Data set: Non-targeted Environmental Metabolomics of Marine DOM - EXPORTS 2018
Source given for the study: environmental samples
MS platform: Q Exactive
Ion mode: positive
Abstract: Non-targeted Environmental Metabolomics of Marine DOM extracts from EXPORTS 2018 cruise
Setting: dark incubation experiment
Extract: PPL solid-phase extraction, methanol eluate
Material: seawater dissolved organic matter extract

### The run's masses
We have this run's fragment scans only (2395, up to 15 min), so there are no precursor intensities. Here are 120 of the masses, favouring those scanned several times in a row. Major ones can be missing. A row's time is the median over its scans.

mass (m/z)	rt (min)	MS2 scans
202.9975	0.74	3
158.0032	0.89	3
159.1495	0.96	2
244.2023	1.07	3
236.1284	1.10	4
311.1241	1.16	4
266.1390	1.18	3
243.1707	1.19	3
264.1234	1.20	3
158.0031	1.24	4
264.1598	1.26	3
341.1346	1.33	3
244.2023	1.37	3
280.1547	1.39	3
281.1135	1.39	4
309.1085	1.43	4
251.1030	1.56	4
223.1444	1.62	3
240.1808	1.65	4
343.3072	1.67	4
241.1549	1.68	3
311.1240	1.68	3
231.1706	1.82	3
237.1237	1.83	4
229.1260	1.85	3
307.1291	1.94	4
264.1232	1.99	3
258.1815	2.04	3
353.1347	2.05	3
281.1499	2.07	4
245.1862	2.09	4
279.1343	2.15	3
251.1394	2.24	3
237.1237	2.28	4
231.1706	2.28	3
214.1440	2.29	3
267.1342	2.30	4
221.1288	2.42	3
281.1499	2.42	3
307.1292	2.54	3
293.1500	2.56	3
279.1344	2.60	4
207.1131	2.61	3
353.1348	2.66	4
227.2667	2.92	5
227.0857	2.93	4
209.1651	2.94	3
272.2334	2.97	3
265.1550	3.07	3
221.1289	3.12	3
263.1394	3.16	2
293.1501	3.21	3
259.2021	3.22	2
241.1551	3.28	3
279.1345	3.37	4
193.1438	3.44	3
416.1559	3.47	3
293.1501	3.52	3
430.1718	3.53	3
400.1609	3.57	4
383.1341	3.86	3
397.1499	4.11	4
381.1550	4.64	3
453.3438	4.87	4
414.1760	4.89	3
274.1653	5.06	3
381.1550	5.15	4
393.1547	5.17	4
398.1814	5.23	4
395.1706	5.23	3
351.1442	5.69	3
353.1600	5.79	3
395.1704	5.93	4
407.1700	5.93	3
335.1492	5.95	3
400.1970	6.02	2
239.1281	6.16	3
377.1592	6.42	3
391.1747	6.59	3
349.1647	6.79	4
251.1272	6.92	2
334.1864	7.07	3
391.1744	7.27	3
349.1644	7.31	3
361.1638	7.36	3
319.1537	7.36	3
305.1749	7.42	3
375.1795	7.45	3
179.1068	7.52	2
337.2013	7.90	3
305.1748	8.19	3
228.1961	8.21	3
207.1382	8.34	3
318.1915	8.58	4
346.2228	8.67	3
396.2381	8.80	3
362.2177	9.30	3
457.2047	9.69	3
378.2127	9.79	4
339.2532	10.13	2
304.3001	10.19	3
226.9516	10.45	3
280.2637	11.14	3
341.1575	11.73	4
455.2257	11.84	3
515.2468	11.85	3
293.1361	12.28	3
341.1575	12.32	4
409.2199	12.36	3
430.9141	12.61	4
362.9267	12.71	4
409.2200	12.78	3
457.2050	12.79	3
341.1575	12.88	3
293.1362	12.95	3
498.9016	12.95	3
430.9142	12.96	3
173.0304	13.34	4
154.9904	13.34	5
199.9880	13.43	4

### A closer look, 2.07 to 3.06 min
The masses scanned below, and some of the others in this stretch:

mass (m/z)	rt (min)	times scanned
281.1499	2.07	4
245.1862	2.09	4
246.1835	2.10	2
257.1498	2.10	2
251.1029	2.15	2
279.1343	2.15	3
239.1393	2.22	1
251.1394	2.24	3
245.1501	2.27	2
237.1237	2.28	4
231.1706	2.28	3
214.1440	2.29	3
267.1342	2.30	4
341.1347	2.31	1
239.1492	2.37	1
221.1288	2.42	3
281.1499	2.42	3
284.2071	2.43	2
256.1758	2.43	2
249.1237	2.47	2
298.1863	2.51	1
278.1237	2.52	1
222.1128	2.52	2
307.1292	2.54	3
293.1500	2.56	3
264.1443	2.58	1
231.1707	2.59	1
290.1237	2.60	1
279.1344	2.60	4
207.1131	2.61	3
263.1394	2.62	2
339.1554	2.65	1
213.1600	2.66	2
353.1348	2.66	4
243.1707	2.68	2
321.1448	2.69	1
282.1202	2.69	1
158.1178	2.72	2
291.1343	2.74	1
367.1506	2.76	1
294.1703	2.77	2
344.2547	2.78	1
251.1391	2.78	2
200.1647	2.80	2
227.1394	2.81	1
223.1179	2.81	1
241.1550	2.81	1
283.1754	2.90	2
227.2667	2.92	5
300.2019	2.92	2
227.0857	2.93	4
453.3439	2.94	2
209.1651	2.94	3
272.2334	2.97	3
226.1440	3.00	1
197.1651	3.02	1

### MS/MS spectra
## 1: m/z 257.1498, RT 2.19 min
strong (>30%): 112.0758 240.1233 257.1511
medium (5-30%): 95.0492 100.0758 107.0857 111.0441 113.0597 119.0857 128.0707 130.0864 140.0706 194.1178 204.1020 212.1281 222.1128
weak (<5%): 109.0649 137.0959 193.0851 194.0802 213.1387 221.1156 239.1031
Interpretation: Ion formula C12H21N2O4+; adduct and structure open. Estimated probability 0.99.
Peaks: 257.1511 = precursor; 240.1233 = C12H18NO4+ (loss of NH3); 222.1128 = C12H16NO3+ (loss of H2O + NH3); 212.1281 = C11H18NO3+ (loss of CH3NO); 204.1020 = C12H14NO2+ (loss of 2 H2O + NH3); 194.1178 = C11H16NO2+ (loss of CH5NO2); 140.0706 = C7H10NO2+; 137.0959 = C9H13O+; 130.0864 = C6H12NO2+; 128.0707 = C6H10NO2+; 119.0857 = C9H11+; 113.0597 = C6H9O2+; 112.0758 = C6H10NO+; 111.0441 = C6H7O2+; 107.0857 = C8H11+; 100.0758 = C5H10NO+; 95.0492 = C6H7O+

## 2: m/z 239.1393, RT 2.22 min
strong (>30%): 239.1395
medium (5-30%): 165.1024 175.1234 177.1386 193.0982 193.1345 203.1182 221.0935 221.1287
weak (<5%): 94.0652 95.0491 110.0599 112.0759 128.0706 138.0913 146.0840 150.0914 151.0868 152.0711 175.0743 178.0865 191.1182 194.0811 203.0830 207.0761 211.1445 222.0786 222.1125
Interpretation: Ion formula C12H19N2O3+; adduct and structure open. Estimated probability 0.99.
Peaks: 239.1395 = precursor; 222.1125 = C12H16NO3+ (loss of NH3); 221.1287 = C12H17N2O2+ (loss of H2O); 211.1445 = C11H19N2O2+ (loss of CO); 203.1182 = C12H15N2O+ (loss of 2 H2O); 194.0811 = C10H12NO3+ (loss of C2H7N); 193.1345 = C11H17N2O+ (loss of CH2O2); 193.0982 = C10H13N2O2+ (loss of C2H6O); 191.1182 = C11H15N2O+ (loss of CH4O2); 178.0865 = C10H12NO2+ (loss of C2H7NO); 177.1386 = C11H17N2+ (loss of CH2O3); 175.1234 = C11H15N2+ (loss of CH2O2 + H2O); 165.1024 = C9H13N2O+ (loss of C3H6O2); 152.0711 = C8H10NO2+ (loss of C4H9NO); 151.0868 = C8H11N2O+ (loss of C4H8O2); 150.0914 = C9H12NO+ (loss of C3H7NO2); 138.0913 = C8H12NO+; 128.0706 = C6H10NO2+; 112.0759 = C6H10NO+; 110.0599 = C6H8NO+; 95.0491 = C6H7O+; 94.0652 = C6H8N+

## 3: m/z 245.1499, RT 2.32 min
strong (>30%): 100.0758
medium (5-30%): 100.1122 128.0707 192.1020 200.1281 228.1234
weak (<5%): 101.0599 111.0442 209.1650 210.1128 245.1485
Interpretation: Likely formula C11H20N2O4 ([M+H]+, ion C11H21N2O4+). Estimated probability 0.76.
Peaks: 245.1485 = precursor; 228.1234 = C11H18NO4+ (loss of NH3); 210.1128 = C11H16NO3+ (loss of H2O + NH3); 200.1281 = C10H18NO3+ (loss of CH3NO); 192.1020 = C11H14NO2+ (loss of 2 H2O + NH3); 128.0707 = C6H10NO2+; 111.0442 = C6H7O2+; 100.1122 = C6H14N+; 100.0758 = C5H10NO+

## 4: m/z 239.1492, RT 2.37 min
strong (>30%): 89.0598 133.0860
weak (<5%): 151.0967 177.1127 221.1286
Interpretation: Ion formula C10H23O6+; adduct and structure open. Estimated probability 1.00. Class: Organooxygen compounds. May be an in-source fragment.
Peaks: 133.0860 = C6H13O3+; 89.0598 = C4H9O2+

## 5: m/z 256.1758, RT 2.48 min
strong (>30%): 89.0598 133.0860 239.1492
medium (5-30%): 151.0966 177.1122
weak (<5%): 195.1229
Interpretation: [M+NH4]+ of C10H22O6: pentaethylene glycol, OCCOCCOCCOCCOCCO. Estimated probability 0.91.
Structure candidates for C10H22O6 [M+NH4]+, most likely first: pentaethylene glycol, OCCOCCOCCOCCOCCO: 91%; none of these: 9%
Peaks: 239.1492 = C10H23O6+ (loss of NH3); 195.1229 = C8H19O5+ (loss of C2H7NO); 177.1122 = C8H17O4+; 151.0966 = C6H15O4+; 133.0860 = C6H13O3+; 89.0598 = C4H9O2+

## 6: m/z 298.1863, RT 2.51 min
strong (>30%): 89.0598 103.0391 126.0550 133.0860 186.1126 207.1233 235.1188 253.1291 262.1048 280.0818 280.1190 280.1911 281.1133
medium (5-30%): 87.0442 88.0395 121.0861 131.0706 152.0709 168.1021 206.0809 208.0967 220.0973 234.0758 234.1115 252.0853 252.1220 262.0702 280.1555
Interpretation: Ion formula C12H28NO7+; adduct and structure open. Estimated probability 0.96.
Peaks: 253.1291 = C10H21O7+ (loss of C2H7N); 235.1188 = C10H19O6+; 207.1233 = C9H19O5+ (loss of C3H9NO2); 186.1126 = C9H16NO3+; 168.1021 = C9H14NO2+; 152.0709 = C8H10NO2+; 133.0860 = C6H13O3+; 131.0706 = C6H11O3+; 121.0861 = C5H13O3+; 103.0391 = C4H7O3+; 89.0598 = C4H9O2+; 87.0442 = C4H7O2+

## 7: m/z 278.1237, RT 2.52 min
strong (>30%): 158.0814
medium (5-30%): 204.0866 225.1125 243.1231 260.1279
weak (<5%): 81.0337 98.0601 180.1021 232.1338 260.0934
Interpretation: Likely formula C11H19NO7 ([M+H]+, ion C11H20NO7+). Estimated probability 0.93.
Peaks: 204.0866 = C8H14NO5+ (loss of C3H6O2); 158.0814 = C7H12NO3+; 98.0601 = C5H8NO+; 81.0337 = C5H5O+

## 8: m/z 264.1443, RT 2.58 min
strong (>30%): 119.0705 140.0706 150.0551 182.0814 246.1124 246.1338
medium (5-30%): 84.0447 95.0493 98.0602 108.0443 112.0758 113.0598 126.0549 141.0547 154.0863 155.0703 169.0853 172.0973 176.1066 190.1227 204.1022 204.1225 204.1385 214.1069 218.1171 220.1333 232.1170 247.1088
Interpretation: Likely formula C11H21NO6 ([M+H]+, ion C11H22NO6+). Estimated probability 0.72.
Peaks: 246.1338 = C11H20NO5+ (loss of H2O); 214.1069 = C10H16NO4+; 204.1225 = C9H18NO4+ (loss of C2H4O2); 182.0814 = C9H12NO3+; 172.0973 = C8H14NO3+ (loss of C3H8O3); 169.0853 = C9H13O3+; 155.0703 = C8H11O3+; 154.0863 = C8H12NO2+; 150.0551 = C8H8NO2+; 141.0547 = C7H9O3+; 140.0706 = C7H10NO2+; 126.0549 = C6H8NO2+; 119.0705 = C5H11O3+; 113.0598 = C6H9O2+; 112.0758 = C6H10NO+; 108.0443 = C6H6NO+; 98.0602 = C5H8NO+; 95.0493 = C6H7O+; 84.0447 = C4H6NO+

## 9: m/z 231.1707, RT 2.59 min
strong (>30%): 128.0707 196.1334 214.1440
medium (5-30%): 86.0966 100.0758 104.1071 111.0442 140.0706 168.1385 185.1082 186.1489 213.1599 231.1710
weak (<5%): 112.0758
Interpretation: Ion formula C11H23N2O3+; adduct and structure open. Estimated probability 1.00. Class: Fatty Acyls.
Structure candidates for C11H22N2O3 [M+H]+, most likely first: NC(=O)CCCCC(=O)NCCCCCO (in silico): 14%; none of these: 86%
Peaks: 231.1710 = precursor; 214.1440 = C11H20NO3+ (loss of NH3); 213.1599 = C11H21N2O2+ (loss of H2O); 196.1334 = C11H18NO2+ (loss of H2O + NH3); 186.1489 = C10H20NO2+ (loss of CH3NO); 168.1385 = C10H18NO+ (loss of CH5NO2); 128.0707 = C6H10NO2+; 112.0758 = C6H10NO+; 111.0442 = C6H7O2+; 104.1071 = C5H14NO+; 100.0758 = C5H10NO+; 86.0966 = C5H12N+

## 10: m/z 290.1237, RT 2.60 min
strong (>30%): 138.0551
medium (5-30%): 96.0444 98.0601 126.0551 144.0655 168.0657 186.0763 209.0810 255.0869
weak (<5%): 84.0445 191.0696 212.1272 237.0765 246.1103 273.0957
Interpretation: Ion formula C12H20NO7+; adduct and structure open. Estimated probability 1.00.
Peaks: 255.0869 = C12H15O6+ (loss of H2O + NH3); 237.0765 = C12H13O5+ (loss of 2 H2O + NH3); 209.0810 = C11H13O4+; 186.0763 = C8H12NO4+; 168.0657 = C8H10NO3+; 144.0655 = C6H10NO3+; 138.0551 = C7H8NO2+; 126.0551 = C6H8NO2+; 98.0601 = C5H8NO+; 96.0444 = C5H6NO+; 84.0445 = C4H6NO+

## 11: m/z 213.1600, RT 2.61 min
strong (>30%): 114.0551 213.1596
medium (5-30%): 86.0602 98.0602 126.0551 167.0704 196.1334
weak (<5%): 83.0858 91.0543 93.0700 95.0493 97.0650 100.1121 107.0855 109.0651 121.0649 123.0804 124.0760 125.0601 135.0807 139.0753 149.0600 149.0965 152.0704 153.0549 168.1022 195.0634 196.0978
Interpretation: Ion formula C11H21N2O2+; adduct and structure open. Estimated probability 1.00.
Peaks: 213.1596 = precursor; 196.1334 = C11H18NO2+ (loss of NH3); 168.1022 = C9H14NO2+ (loss of C2H7N); 149.0965 = C10H13O+; 139.0753 = C8H11O2+ (loss of C3H10N2); 126.0551 = C6H8NO2+ (loss of C5H13N); 125.0601 = C7H9O2+ (loss of C4H12N2); 124.0760 = C7H10NO+ (loss of C4H11NO); 121.0649 = C8H9O+; 114.0551 = C5H8NO2+ (loss of C6H13N); 109.0651 = C7H9O+; 107.0855 = C8H11+; 100.1121 = C6H14N+; 98.0602 = C5H8NO+; 97.0650 = C6H9O+; 95.0493 = C6H7O+; 93.0700 = C7H9+; 91.0543 = C7H7+; 86.0602 = C4H8NO+; 83.0858 = C6H11+

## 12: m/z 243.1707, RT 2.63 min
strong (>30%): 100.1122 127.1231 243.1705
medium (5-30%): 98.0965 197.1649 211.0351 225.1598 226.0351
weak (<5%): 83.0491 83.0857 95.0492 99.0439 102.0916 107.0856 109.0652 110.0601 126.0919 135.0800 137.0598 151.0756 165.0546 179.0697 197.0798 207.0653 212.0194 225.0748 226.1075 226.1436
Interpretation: Likely formula C12H22N2O3 ([M+H]+, ion C12H23N2O3+). Estimated probability 0.84.
Peaks: 243.1705 = precursor; 226.1436 = C12H20NO3+ (loss of NH3); 225.1598 = C12H21N2O2+ (loss of H2O); 197.1649 = C11H21N2O+ (loss of CH2O2); 151.0756 = C9H11O2+; 135.0800 = C9H11O+; 127.1231 = C7H15N2+; 126.0919 = C7H12NO+; 110.0601 = C6H8NO+; 109.0652 = C7H9O+; 100.1122 = C6H14N+; 99.0439 = C5H7O2+; 98.0965 = C6H12N+; 83.0857 = C6H11+; 83.0491 = C5H7O+

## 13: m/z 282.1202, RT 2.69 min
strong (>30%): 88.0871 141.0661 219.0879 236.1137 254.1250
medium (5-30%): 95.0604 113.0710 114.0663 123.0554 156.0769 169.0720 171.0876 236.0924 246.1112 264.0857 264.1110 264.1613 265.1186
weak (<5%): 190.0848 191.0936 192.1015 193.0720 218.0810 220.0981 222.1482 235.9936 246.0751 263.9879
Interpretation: Likely formula C11H15N5O4 ([M+H]+, ion C11H16N5O4+). Estimated probability 0.83.
Peaks: 264.0857 = C11H12N4O4+•; 254.1250 = C10H16N5O3+ (loss of CO); 236.1137 = C10H14N5O2+ (loss of CH2O2); 219.0879 = C10H11N4O2+ (loss of CH5NO2); 193.0720 = C8H9N4O2+ (loss of C3H7NO2); 191.0936 = C9H11N4O+ (loss of C2H5NO3); 171.0876 = C6H11N4O2+; 169.0720 = C6H9N4O2+; 156.0769 = C6H10N3O2+; 141.0661 = C6H9N2O2+; 123.0554 = C6H7N2O+; 114.0663 = C4H8N3O+; 113.0710 = C5H9N2O+; 95.0604 = C5H7N2+; 88.0871 = C3H10N3+

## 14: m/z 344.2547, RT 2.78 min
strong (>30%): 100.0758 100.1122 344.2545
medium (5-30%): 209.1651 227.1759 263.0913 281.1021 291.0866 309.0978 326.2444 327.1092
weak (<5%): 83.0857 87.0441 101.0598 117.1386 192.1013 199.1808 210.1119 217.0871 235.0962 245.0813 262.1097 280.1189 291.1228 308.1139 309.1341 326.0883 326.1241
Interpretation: Likely formula C17H33N3O4 ([M+H]+, ion C17H34N3O4+). Estimated probability 0.97.
Peaks: 344.2545 = precursor; 326.2444 = C17H32N3O3+ (loss of H2O); 227.1759 = C12H23N2O2+; 209.1651 = C12H21N2O+; 199.1808 = C11H23N2O+; 117.1386 = C6H17N2+; 101.0598 = C5H9O2+; 100.1122 = C6H14N+; 100.0758 = C5H10NO+; 87.0441 = C4H7O2+; 83.0857 = C6H11+

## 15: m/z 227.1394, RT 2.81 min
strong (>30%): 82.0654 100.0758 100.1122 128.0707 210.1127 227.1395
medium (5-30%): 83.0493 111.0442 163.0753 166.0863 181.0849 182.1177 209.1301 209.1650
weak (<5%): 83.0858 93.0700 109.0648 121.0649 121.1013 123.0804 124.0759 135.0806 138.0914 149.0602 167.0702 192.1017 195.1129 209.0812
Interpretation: Likely formula C11H18N2O3 ([M+H]+, ion C11H19N2O3+). Estimated probability 0.70.
Peaks: 227.1395 = precursor; 210.1127 = C11H16NO3+ (loss of NH3); 195.1129 = C10H15N2O2+ (loss of CH4O); 182.1177 = C10H16NO2+ (loss of CH3NO); 166.0863 = C9H12NO2+ (loss of C2H7NO); 163.0753 = C10H11O2+; 135.0806 = C9H11O+ (loss of C2H8N2O2); 128.0707 = C6H10NO2+ (loss of C5H9NO); 121.0649 = C8H9O+; 111.0442 = C6H7O2+; 100.1122 = C6H14N+; 100.0758 = C5H10NO+; 83.0493 = C5H7O+; 82.0654 = C5H8N+

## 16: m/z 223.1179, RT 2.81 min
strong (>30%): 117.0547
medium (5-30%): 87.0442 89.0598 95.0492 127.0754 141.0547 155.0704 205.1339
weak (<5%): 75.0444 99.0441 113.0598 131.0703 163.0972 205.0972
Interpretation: Likely formula C9H18O6 ([M+H]+, ion C9H19O6+). Estimated probability 0.99.
Peaks: 155.0704 = C8H11O3+; 141.0547 = C7H9O3+; 127.0754 = C7H11O2+; 117.0547 = C5H9O3+; 95.0492 = C6H7O+; 89.0598 = C4H9O2+; 87.0442 = C4H7O2+

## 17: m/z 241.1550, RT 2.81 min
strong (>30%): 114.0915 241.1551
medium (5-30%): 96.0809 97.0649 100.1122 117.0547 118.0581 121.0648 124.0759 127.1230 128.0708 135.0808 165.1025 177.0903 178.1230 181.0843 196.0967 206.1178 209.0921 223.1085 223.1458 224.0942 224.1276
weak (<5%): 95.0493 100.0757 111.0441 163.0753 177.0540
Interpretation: Ion formula C12H21N2O3+; adduct and structure open. Estimated probability 1.00.
Peaks: 241.1551 = precursor; 224.1276 = C12H18NO3+ (loss of NH3); 206.1178 = C12H16NO2+ (loss of H2O + NH3); 196.0967 = C10H14NO3+ (loss of C2H7N); 178.1230 = C11H16NO+ (loss of CH5NO2); 177.0903 = C11H13O2+; 165.1025 = C9H13N2O+ (loss of C3H8O2); 163.0753 = C10H11O2+; 135.0808 = C9H11O+; 128.0708 = C6H10NO2+; 127.1230 = C7H15N2+; 124.0759 = C7H10NO+; 121.0648 = C8H9O+; 117.0547 = C5H9O3+; 114.0915 = C6H12NO+; 111.0441 = C6H7O2+; 100.1122 = C6H14N+; 100.0757 = C5H10NO+; 97.0649 = C6H9O+; 96.0809 = C6H10N+; 95.0493 = C6H7O+

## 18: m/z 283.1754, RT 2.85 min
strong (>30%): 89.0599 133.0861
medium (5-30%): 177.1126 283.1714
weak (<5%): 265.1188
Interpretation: Level 2: Hexaethylene glycol | C12H26O7 | [M+H]+ | OCCOCCOCCOCCOCCOCCO.
Peaks: 177.1126 = C8H17O4+; 133.0861 = C6H13O3+; 89.0599 = C4H9O2+

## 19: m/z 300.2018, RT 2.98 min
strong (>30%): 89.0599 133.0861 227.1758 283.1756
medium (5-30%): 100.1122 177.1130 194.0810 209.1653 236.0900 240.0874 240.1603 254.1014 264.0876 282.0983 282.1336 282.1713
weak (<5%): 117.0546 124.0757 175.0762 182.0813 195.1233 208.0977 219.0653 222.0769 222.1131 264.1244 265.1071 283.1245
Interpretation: Appears at about the same time as scan 18, and the two masses fit one molecule, C12H26O7, as [M+H]+ there and [M+NH4]+ here. That would make the ion C12H30NO7+.
Peaks: 283.1756 = C12H27O7+ (loss of NH3); 195.1233 = C8H19O5+; 133.0861 = C6H13O3+; 89.0599 = C4H9O2+

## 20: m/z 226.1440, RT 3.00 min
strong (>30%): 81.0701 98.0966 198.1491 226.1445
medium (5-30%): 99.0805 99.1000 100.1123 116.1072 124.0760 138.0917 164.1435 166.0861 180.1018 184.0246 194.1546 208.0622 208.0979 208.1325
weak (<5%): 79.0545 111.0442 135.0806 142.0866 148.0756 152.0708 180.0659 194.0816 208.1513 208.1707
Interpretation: Ion formula C12H20NO3+; adduct and structure open. Estimated probability 1.00.
Peaks: 226.1445 = precursor; 208.1325 = C12H18NO2+ (loss of H2O); 198.1491 = C11H20NO2+ (loss of CO); 180.1018 = C10H14NO2+ (loss of C2H6O); 166.0861 = C9H12NO2+ (loss of C3H8O); 164.1435 = C11H18N+ (loss of CH2O3); 152.0708 = C8H10NO2+ (loss of C4H10O); 148.0756 = C9H10NO+; 142.0866 = C7H12NO2+ (loss of C5H8O); 138.0917 = C8H12NO+ (loss of C4H8O2); 135.0806 = C9H11O+ (loss of C3H9NO2); 124.0760 = C7H10NO+; 116.1072 = C6H14NO+; 111.0442 = C6H7O2+; 100.1123 = C6H14N+; 99.0805 = C6H11O+; 98.0966 = C6H12N+; 81.0701 = C6H9+; 79.0545 = C6H7+

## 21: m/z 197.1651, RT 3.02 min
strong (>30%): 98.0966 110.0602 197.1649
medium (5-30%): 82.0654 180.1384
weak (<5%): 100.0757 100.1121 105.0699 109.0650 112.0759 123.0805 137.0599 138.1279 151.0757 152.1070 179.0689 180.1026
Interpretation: Ion formula C11H21N2O+; adduct and structure open. Estimated probability 0.99.
Peaks: 197.1649 = precursor; 180.1384 = C11H18NO+ (loss of NH3); 152.1070 = C9H14NO+ (loss of C2H7N); 138.1279 = C9H16N+ (loss of C2H5NO); 110.0602 = C6H8NO+ (loss of C5H13N); 109.0650 = C7H9O+ (loss of C4H12N2); 100.1121 = C6H14N+ (loss of C5H7NO); 100.0757 = C5H10NO+ (loss of C6H11N); 98.0966 = C6H12N+ (loss of C5H9NO); 82.0654 = C5H8N+

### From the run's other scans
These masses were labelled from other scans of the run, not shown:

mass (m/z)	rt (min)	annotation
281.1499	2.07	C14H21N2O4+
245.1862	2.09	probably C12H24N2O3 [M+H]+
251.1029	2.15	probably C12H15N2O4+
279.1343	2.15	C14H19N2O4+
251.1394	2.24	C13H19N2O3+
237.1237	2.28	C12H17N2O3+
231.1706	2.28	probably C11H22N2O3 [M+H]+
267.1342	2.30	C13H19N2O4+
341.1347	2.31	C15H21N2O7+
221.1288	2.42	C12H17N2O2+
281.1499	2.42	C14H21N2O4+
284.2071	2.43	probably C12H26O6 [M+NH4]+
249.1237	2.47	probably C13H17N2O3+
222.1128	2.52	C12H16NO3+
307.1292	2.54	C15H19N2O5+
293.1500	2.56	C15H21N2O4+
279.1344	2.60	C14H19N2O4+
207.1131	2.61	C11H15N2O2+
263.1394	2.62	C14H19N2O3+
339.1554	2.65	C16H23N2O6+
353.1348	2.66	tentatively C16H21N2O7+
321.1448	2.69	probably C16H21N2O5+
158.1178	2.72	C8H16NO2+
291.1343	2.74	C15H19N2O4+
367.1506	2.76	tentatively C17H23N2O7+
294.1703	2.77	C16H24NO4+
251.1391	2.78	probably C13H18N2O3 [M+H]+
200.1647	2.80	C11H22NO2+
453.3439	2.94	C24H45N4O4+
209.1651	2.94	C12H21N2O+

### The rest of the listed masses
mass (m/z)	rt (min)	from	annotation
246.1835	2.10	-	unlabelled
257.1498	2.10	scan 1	C12H21N2O4+
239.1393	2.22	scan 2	C12H19N2O3+
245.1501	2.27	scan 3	probably C11H20N2O4 [M+H]+
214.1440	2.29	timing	probably [M+H-NH3]+ of the molecule that gives 231.1706 (C11H22N2O3)
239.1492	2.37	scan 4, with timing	probably [M+H]+ of the molecule that gives 256.1758 (pentaethylene glycol), usually a lab contaminant
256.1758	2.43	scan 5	pentaethylene glycol, C10H22O6 [M+NH4]+, usually a lab contaminant
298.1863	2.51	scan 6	C12H28NO7+
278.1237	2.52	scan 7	probably C11H19NO7 [M+H]+
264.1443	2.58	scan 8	probably C11H21NO6 [M+H]+
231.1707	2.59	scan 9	C11H23N2O3+
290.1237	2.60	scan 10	C12H20NO7+
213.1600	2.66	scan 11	C11H21N2O2+
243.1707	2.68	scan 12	probably C12H22N2O3 [M+H]+
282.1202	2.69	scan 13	probably C11H15N5O4 [M+H]+
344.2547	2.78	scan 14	probably C17H33N3O4 [M+H]+
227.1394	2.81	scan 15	probably C11H18N2O3 [M+H]+
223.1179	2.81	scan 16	probably C9H18O6 [M+H]+
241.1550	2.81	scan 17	C12H21N2O3+
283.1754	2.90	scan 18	putatively Hexaethylene glycol, C12H26O7 [M+H]+, usually a lab contaminant
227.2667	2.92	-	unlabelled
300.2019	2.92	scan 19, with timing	probably [M+NH4]+ of the molecule that gives 283.1754 (putatively Hexaethylene glycol), usually a lab contaminant
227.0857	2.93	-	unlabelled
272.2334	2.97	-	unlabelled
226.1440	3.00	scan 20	C12H20NO3+
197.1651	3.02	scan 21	C11H21N2O+

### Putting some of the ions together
- At 2.28 min, 2 masses probably come from one molecule, C11H22N2O3: 231.1706 [M+H]+ and 214.1440 [M+H-NH3]+.
- At 2.43 min, 2 masses probably come from one molecule, pentaethylene glycol (C10H22O6), usually a lab contaminant: 256.1758 [M+NH4]+ and 239.1492 [M+H]+.
- At 2.90 min, 2 masses probably come from one molecule, putatively Hexaethylene glycol (C12H26O7), usually a lab contaminant: 283.1754 [M+H]+ and 300.2019 [M+NH4]+.